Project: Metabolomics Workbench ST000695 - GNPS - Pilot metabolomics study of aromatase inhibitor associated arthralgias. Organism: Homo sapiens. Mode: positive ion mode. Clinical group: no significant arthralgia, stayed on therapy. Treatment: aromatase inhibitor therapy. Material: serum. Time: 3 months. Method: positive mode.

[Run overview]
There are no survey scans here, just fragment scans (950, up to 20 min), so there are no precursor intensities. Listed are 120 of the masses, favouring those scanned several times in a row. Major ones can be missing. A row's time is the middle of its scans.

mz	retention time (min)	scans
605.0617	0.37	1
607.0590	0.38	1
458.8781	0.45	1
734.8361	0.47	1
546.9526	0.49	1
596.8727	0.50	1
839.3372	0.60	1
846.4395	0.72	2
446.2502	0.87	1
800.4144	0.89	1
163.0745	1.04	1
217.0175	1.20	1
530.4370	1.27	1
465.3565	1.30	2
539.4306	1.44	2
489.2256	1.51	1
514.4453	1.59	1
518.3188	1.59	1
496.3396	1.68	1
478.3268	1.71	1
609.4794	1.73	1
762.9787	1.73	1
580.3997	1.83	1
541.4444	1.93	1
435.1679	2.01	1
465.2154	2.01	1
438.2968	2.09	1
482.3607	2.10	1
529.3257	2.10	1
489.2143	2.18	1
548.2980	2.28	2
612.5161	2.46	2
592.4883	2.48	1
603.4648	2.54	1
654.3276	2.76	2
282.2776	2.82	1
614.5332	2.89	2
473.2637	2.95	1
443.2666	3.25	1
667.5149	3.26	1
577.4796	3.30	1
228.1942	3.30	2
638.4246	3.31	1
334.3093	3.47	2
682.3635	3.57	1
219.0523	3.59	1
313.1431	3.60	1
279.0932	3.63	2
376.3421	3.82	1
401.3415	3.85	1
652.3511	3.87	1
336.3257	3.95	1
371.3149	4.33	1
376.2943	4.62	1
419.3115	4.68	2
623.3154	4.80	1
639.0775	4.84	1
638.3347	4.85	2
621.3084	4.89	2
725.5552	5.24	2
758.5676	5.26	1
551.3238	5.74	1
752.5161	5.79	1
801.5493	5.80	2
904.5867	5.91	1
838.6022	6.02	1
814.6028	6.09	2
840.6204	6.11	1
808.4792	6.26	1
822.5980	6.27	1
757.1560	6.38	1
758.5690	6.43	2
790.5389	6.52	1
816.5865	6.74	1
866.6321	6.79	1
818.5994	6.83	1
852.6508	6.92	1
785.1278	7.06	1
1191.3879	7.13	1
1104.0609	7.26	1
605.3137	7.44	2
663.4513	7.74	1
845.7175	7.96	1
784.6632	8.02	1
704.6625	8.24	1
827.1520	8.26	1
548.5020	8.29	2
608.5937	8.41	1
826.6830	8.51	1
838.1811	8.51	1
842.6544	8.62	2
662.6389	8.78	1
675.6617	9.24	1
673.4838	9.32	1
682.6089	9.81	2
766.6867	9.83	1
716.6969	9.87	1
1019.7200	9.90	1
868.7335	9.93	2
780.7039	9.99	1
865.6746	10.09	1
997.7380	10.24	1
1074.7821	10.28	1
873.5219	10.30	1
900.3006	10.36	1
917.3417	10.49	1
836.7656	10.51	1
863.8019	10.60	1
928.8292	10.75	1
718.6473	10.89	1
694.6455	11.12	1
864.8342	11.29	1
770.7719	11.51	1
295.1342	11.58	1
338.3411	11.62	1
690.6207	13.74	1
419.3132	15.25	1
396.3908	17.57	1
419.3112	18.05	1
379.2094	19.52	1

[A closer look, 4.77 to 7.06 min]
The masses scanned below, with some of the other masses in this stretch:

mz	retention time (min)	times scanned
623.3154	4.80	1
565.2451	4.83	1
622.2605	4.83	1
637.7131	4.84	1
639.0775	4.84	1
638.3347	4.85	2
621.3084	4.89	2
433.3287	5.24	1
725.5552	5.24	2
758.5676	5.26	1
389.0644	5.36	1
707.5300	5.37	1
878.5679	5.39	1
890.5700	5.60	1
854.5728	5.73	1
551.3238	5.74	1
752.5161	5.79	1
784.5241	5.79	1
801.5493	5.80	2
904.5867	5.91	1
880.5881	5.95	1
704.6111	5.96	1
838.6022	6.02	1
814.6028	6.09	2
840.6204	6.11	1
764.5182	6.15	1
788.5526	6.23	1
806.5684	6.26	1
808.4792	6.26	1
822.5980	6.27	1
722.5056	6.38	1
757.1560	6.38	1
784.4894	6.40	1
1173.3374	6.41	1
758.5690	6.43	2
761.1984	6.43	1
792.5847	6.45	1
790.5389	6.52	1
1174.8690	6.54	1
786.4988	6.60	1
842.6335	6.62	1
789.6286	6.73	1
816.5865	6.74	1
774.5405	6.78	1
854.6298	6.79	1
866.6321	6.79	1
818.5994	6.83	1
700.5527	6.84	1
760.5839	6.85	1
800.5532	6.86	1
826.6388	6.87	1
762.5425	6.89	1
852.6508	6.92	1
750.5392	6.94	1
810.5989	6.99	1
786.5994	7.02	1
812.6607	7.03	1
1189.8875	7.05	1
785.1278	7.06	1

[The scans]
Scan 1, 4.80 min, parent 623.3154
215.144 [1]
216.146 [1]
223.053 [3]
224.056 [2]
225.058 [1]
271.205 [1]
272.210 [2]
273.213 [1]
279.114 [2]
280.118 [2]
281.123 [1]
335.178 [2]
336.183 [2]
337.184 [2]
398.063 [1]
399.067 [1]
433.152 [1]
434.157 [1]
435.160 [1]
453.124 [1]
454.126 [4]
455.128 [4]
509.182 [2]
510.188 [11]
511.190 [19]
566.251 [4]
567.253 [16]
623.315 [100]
Tentative composition C33H51O7P2+. The selected precursor is its M+2 isotope peak.

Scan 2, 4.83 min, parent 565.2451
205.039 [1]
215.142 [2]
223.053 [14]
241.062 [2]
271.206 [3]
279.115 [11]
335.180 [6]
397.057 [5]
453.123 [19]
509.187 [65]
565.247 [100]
Tentative composition C29H43O7P2+.
Peak formulas, by exact mass: 223.053 C11H12O3P+ | 271.206 C19H27O+ | 279.115 C15H20O3P+ | 453.123 C21H27O7P2+ | 509.187 C25H35O7P2+ loss of C4H8 | 565.247 precursor

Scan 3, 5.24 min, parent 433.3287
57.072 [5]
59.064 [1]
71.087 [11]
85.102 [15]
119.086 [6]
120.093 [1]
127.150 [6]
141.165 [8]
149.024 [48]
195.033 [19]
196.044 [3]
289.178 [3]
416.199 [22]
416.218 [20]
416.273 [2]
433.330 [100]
C27H45O4+; most likely C27H44O4 as [M+H]+. No structure assigned.
Candidates for C27H44O4 [M+H]+, with the chance of each: 7% 2-O-decyl 1-O-nonyl benzene-1,2-dicarboxylate, CCCCCCCCCCOC(=O)c1ccccc1C(=O)OCCCCCCCCC | 5% C=CC(C)(C)OC(=O)C(C)C1CCC2C3C(O)CC4CC(O)CCC4(C)C3CCC12C | 88% not listed
Peak formulas, by exact mass: 85.102 C6H13+ | 119.086 C9H11+ | 127.150 C9H19+ | 141.165 C10H21+ | 149.024 C8H5O3+ | 433.330 precursor

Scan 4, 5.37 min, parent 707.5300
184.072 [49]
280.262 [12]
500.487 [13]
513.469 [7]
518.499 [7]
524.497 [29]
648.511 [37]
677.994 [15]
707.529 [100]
A weak lead: PC 29:1, C37H72NO8P, [M+NH4]+.
Peak formulas, by exact mass: 500.487 C34H62NO+ | 513.469 C35H61O2+ | 707.529 precursor

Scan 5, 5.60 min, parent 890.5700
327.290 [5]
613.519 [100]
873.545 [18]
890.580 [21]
C46H85NO13P+; most likely C46H81O13P as [M+NH4]+. No structure assigned. Likely class: Glycerophospholipids.
Peak formulas, by exact mass: 327.290 C20H39O3+ | 613.519 C40H69O4+ | 873.545 C46H82O13P+ loss of NH3 | 890.580 precursor

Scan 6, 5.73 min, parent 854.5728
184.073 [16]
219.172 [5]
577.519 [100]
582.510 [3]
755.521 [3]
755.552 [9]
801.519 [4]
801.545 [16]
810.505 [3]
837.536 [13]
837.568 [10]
Lipid: PI 34:1 (C43H81O13P, [M+NH4]+). Only the total of carbons and double bonds is known.
Peak formulas, by exact mass: 577.519 C37H69O4+

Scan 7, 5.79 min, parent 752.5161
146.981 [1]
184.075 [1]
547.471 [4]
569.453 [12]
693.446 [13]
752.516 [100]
C40H76NNaO8P+; most likely C40H76NO8P as [M+Na]+. No structure assigned.
Peak formulas, by exact mass: 146.981 C2H5NaO4P+ | 184.075 C12H10NO+ | 693.446 C37H67NaO8P+ loss of C3H9N | 752.516 precursor

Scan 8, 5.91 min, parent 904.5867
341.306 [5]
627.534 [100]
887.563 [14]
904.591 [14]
C47H87NO13P+; most likely C47H83O13P as [M+NH4]+. No structure assigned. Likely class: Glycerophospholipids.
Peak formulas, by exact mass: 341.306 C21H41O3+ | 627.534 C41H71O4+ | 887.563 C47H84O13P+ loss of NH3 | 904.591 precursor

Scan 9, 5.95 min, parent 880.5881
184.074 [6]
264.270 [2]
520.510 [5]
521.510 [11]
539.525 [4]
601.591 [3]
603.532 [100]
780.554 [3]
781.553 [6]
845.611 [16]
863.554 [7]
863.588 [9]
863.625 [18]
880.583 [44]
Fragments are those of a phosphatidylinositol. Mass fits PI 36:2, C45H83O13P, as [M+NH4]+.
Peak formulas, by exact mass: 520.510 C34H66NO2+ | 880.583 precursor

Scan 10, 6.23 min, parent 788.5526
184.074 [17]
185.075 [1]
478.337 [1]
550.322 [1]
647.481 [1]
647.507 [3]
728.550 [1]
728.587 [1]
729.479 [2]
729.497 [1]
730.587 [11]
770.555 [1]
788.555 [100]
ether phosphatidylcholine; PC O-38:8; C46H78NO7P; [M+H]+.
Peak formulas, by exact mass: 184.074 C5H15NO4P+ | 647.481 C39H68O5P+ | 770.555 C46H77NO6P+ loss of H2O | 788.555 precursor

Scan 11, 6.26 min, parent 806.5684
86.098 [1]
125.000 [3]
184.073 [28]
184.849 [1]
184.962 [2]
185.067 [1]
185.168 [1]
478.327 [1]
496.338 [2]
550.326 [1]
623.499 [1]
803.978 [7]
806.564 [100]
Lipid: PC 38:6 (C46H80NO8P, [M+H]+). Sum composition; the individual chains are not resolved.
Peak formulas, by exact mass: 125.000 C2H6O4P+ | 184.073 C5H15NO4P+ | 496.338 C24H51NO7P+ | 806.564 precursor

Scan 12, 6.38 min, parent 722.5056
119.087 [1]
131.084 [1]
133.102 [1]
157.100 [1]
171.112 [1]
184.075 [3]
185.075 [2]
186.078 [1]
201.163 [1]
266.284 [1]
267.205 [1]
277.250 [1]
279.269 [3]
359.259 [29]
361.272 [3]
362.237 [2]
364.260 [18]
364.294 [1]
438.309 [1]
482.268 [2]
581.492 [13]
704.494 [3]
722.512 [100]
The ion is C41H73NO7P+.
Peak formulas, by exact mass: 184.075 C5H15NO4P+ | 279.269 C19H35O+ | 359.259 C23H35O3+ | 364.260 C18H39NO4P+ | 482.268 C25H41NO6P+ | 722.512 precursor

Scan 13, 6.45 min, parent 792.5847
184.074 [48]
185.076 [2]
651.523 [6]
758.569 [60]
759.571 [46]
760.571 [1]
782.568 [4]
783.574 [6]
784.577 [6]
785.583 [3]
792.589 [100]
Level 3: PC O-38:6 | C46H82NO7P | [M+H]+.
Peak formulas, by exact mass: 184.074 C5H15NO4P+ | 792.589 precursor

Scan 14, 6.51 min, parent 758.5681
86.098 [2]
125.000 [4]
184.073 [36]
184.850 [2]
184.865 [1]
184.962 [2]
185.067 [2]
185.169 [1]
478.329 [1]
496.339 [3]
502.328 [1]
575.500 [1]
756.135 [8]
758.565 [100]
[M+H]+ of PC 34:2, C42H80NO8P (rule-based lipid annotation). Only the total of carbons and double bonds is known.
Peak formulas, by exact mass: 125.000 C2H6O4P+ | 184.073 C5H15NO4P+ | 496.339 C24H51NO7P+ | 758.565 precursor

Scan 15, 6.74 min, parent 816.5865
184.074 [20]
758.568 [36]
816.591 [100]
C48H83NO7P+; most likely C48H82NO7P as [M+H]+. No structure assigned.
Peak formulas, by exact mass: 184.074 C5H15NO4P+ | 758.568 C46H79O6P+• | 816.591 precursor

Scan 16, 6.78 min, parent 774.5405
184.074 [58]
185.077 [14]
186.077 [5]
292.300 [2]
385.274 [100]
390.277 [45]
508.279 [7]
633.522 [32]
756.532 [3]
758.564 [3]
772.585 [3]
The ion is C45H77NO7P+. Likely class: Glycerophospholipids.
Peak formulas, by exact mass: 184.074 C5H15NO4P+ | 390.277 C20H41NO4P+

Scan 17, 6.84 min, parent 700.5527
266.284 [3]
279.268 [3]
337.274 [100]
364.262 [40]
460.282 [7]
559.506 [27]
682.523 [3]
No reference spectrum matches. Ranked ion formulas (unconfirmed): C43H74NO6+, score 0.10.

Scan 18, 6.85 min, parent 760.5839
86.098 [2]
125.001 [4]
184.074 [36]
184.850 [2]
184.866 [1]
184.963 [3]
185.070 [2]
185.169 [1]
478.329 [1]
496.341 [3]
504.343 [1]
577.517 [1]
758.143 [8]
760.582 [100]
[M+H]+ of PC 34:1, C42H82NO8P (rule-based lipid annotation).
Peak formulas, by exact mass: 125.001 C2H6O4P+ | 184.074 C5H15NO4P+ | 496.341 C24H51NO7P+ | 760.582 precursor

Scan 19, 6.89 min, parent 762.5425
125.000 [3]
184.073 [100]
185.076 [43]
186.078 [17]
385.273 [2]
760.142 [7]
Lipid: PC O-36:7 (C44H76NO7P, [M+H]+).
Peak formulas, by exact mass: 184.073 C5H15NO4P+

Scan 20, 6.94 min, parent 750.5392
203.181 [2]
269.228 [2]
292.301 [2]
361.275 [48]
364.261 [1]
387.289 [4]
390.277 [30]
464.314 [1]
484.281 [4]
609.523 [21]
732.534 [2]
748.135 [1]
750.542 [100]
C43H77NO7P+; most likely C43H76NO7P as [M+H]+. No structure assigned.
Peak formulas, by exact mass: 361.275 C23H37O3+ | 387.289 C25H39O3+ | 390.277 C20H41NO4P+ | 484.281 C25H43NO6P+ | 732.534 C43H75NO6P+ loss of H2O | 750.542 precursor

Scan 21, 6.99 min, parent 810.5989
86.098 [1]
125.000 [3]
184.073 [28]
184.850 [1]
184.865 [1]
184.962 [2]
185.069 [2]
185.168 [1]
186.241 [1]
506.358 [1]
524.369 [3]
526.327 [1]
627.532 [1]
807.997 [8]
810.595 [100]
[M+H]+ of PC 38:4, C46H84NO8P (rule-based lipid annotation).
Peak formulas, by exact mass: 125.000 C2H6O4P+ | 184.073 C5H15NO4P+ | 524.369 C26H55NO7P+ | 526.327 C28H49NO6P+ | 810.595 precursor

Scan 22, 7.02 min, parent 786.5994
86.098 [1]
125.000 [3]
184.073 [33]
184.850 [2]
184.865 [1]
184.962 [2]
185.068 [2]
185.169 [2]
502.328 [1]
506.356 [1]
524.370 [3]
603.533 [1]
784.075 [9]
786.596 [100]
[M+H]+ of PC 36:2, C44H84NO8P (rule-based lipid annotation). Sum composition; the individual chains are not resolved.
Peak formulas, by exact mass: 125.000 C2H6O4P+ | 184.073 C5H15NO4P+ | 524.370 C26H55NO7P+ | 603.533 C39H71O4+ | 786.596 precursor

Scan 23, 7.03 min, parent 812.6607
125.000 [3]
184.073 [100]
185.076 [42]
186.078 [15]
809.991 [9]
Tentative composition C46H91N3O6P+. This ion alone may not settle the call.

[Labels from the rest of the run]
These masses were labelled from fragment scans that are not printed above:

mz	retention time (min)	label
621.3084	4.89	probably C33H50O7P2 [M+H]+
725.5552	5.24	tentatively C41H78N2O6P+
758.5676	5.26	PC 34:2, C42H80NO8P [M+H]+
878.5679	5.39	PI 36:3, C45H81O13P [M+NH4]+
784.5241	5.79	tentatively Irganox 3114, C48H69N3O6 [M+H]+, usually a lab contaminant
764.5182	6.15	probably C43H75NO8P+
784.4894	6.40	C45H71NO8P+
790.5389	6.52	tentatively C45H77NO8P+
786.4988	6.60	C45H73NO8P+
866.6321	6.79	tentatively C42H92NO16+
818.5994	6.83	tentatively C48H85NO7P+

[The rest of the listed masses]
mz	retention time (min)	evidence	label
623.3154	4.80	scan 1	perhaps an isotope peak of C33H51O7P2+
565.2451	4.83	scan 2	tentatively C29H43O7P2+
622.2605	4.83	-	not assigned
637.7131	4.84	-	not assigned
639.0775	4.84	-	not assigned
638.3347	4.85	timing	probably [M+NH4]+ of the molecule that gives 621.3084 (C33H50O7P2)
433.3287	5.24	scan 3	probably C27H44O4 [M+H]+
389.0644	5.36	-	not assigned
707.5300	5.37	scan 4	tentatively PC 29:1, C37H72NO8P [M+NH4]+
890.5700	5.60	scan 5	probably C46H81O13P [M+NH4]+
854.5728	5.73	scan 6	PI 34:1, C43H81O13P [M+NH4]+
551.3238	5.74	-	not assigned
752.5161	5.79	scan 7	probably C40H76NO8P [M+Na]+
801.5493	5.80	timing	probably [M+NH4]+ of the molecule that gives 784.5241 (tentatively Irganox 3114), usually a lab contaminant
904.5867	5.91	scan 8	probably C47H83O13P [M+NH4]+
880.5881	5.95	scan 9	PI 36:2, C45H83O13P [M+NH4]+
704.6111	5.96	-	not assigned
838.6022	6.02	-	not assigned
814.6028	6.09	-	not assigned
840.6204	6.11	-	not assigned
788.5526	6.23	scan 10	PC O-38:8, C46H78NO7P [M+H]+
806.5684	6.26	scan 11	PC 38:6, C46H80NO8P [M+H]+
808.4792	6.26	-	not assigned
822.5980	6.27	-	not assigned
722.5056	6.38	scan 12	C41H73NO7P+
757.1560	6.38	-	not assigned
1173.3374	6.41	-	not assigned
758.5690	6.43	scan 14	PC 34:2, C42H80NO8P [M+H]+
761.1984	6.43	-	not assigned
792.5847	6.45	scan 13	PC O-38:6, C46H82NO7P [M+H]+
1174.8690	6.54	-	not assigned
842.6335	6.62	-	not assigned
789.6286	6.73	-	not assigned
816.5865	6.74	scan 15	probably C48H82NO7P [M+H]+
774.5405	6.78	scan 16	C45H77NO7P+
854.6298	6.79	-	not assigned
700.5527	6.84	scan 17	not assigned
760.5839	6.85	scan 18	PC 34:1, C42H82NO8P [M+H]+
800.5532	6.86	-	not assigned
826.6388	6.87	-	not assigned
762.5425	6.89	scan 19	PC O-36:7, C44H76NO7P [M+H]+
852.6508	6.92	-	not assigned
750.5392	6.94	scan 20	probably C43H76NO7P [M+H]+
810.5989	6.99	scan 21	PC 38:4, C46H84NO8P [M+H]+
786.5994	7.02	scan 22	PC 36:2, C44H84NO8P [M+H]+
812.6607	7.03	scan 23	tentatively C46H91N3O6P+
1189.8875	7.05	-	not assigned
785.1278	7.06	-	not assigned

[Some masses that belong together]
- At 4.89 min, 2 masses probably come from one molecule, C33H50O7P2: 621.3084 [M+H]+ and 638.3347 [M+NH4]+.
- At 5.79 min, 2 masses probably come from one molecule, tentatively Irganox 3114 (C48H69N3O6), usually a lab contaminant: 784.5241 [M+H]+ and 801.5493 [M+NH4]+.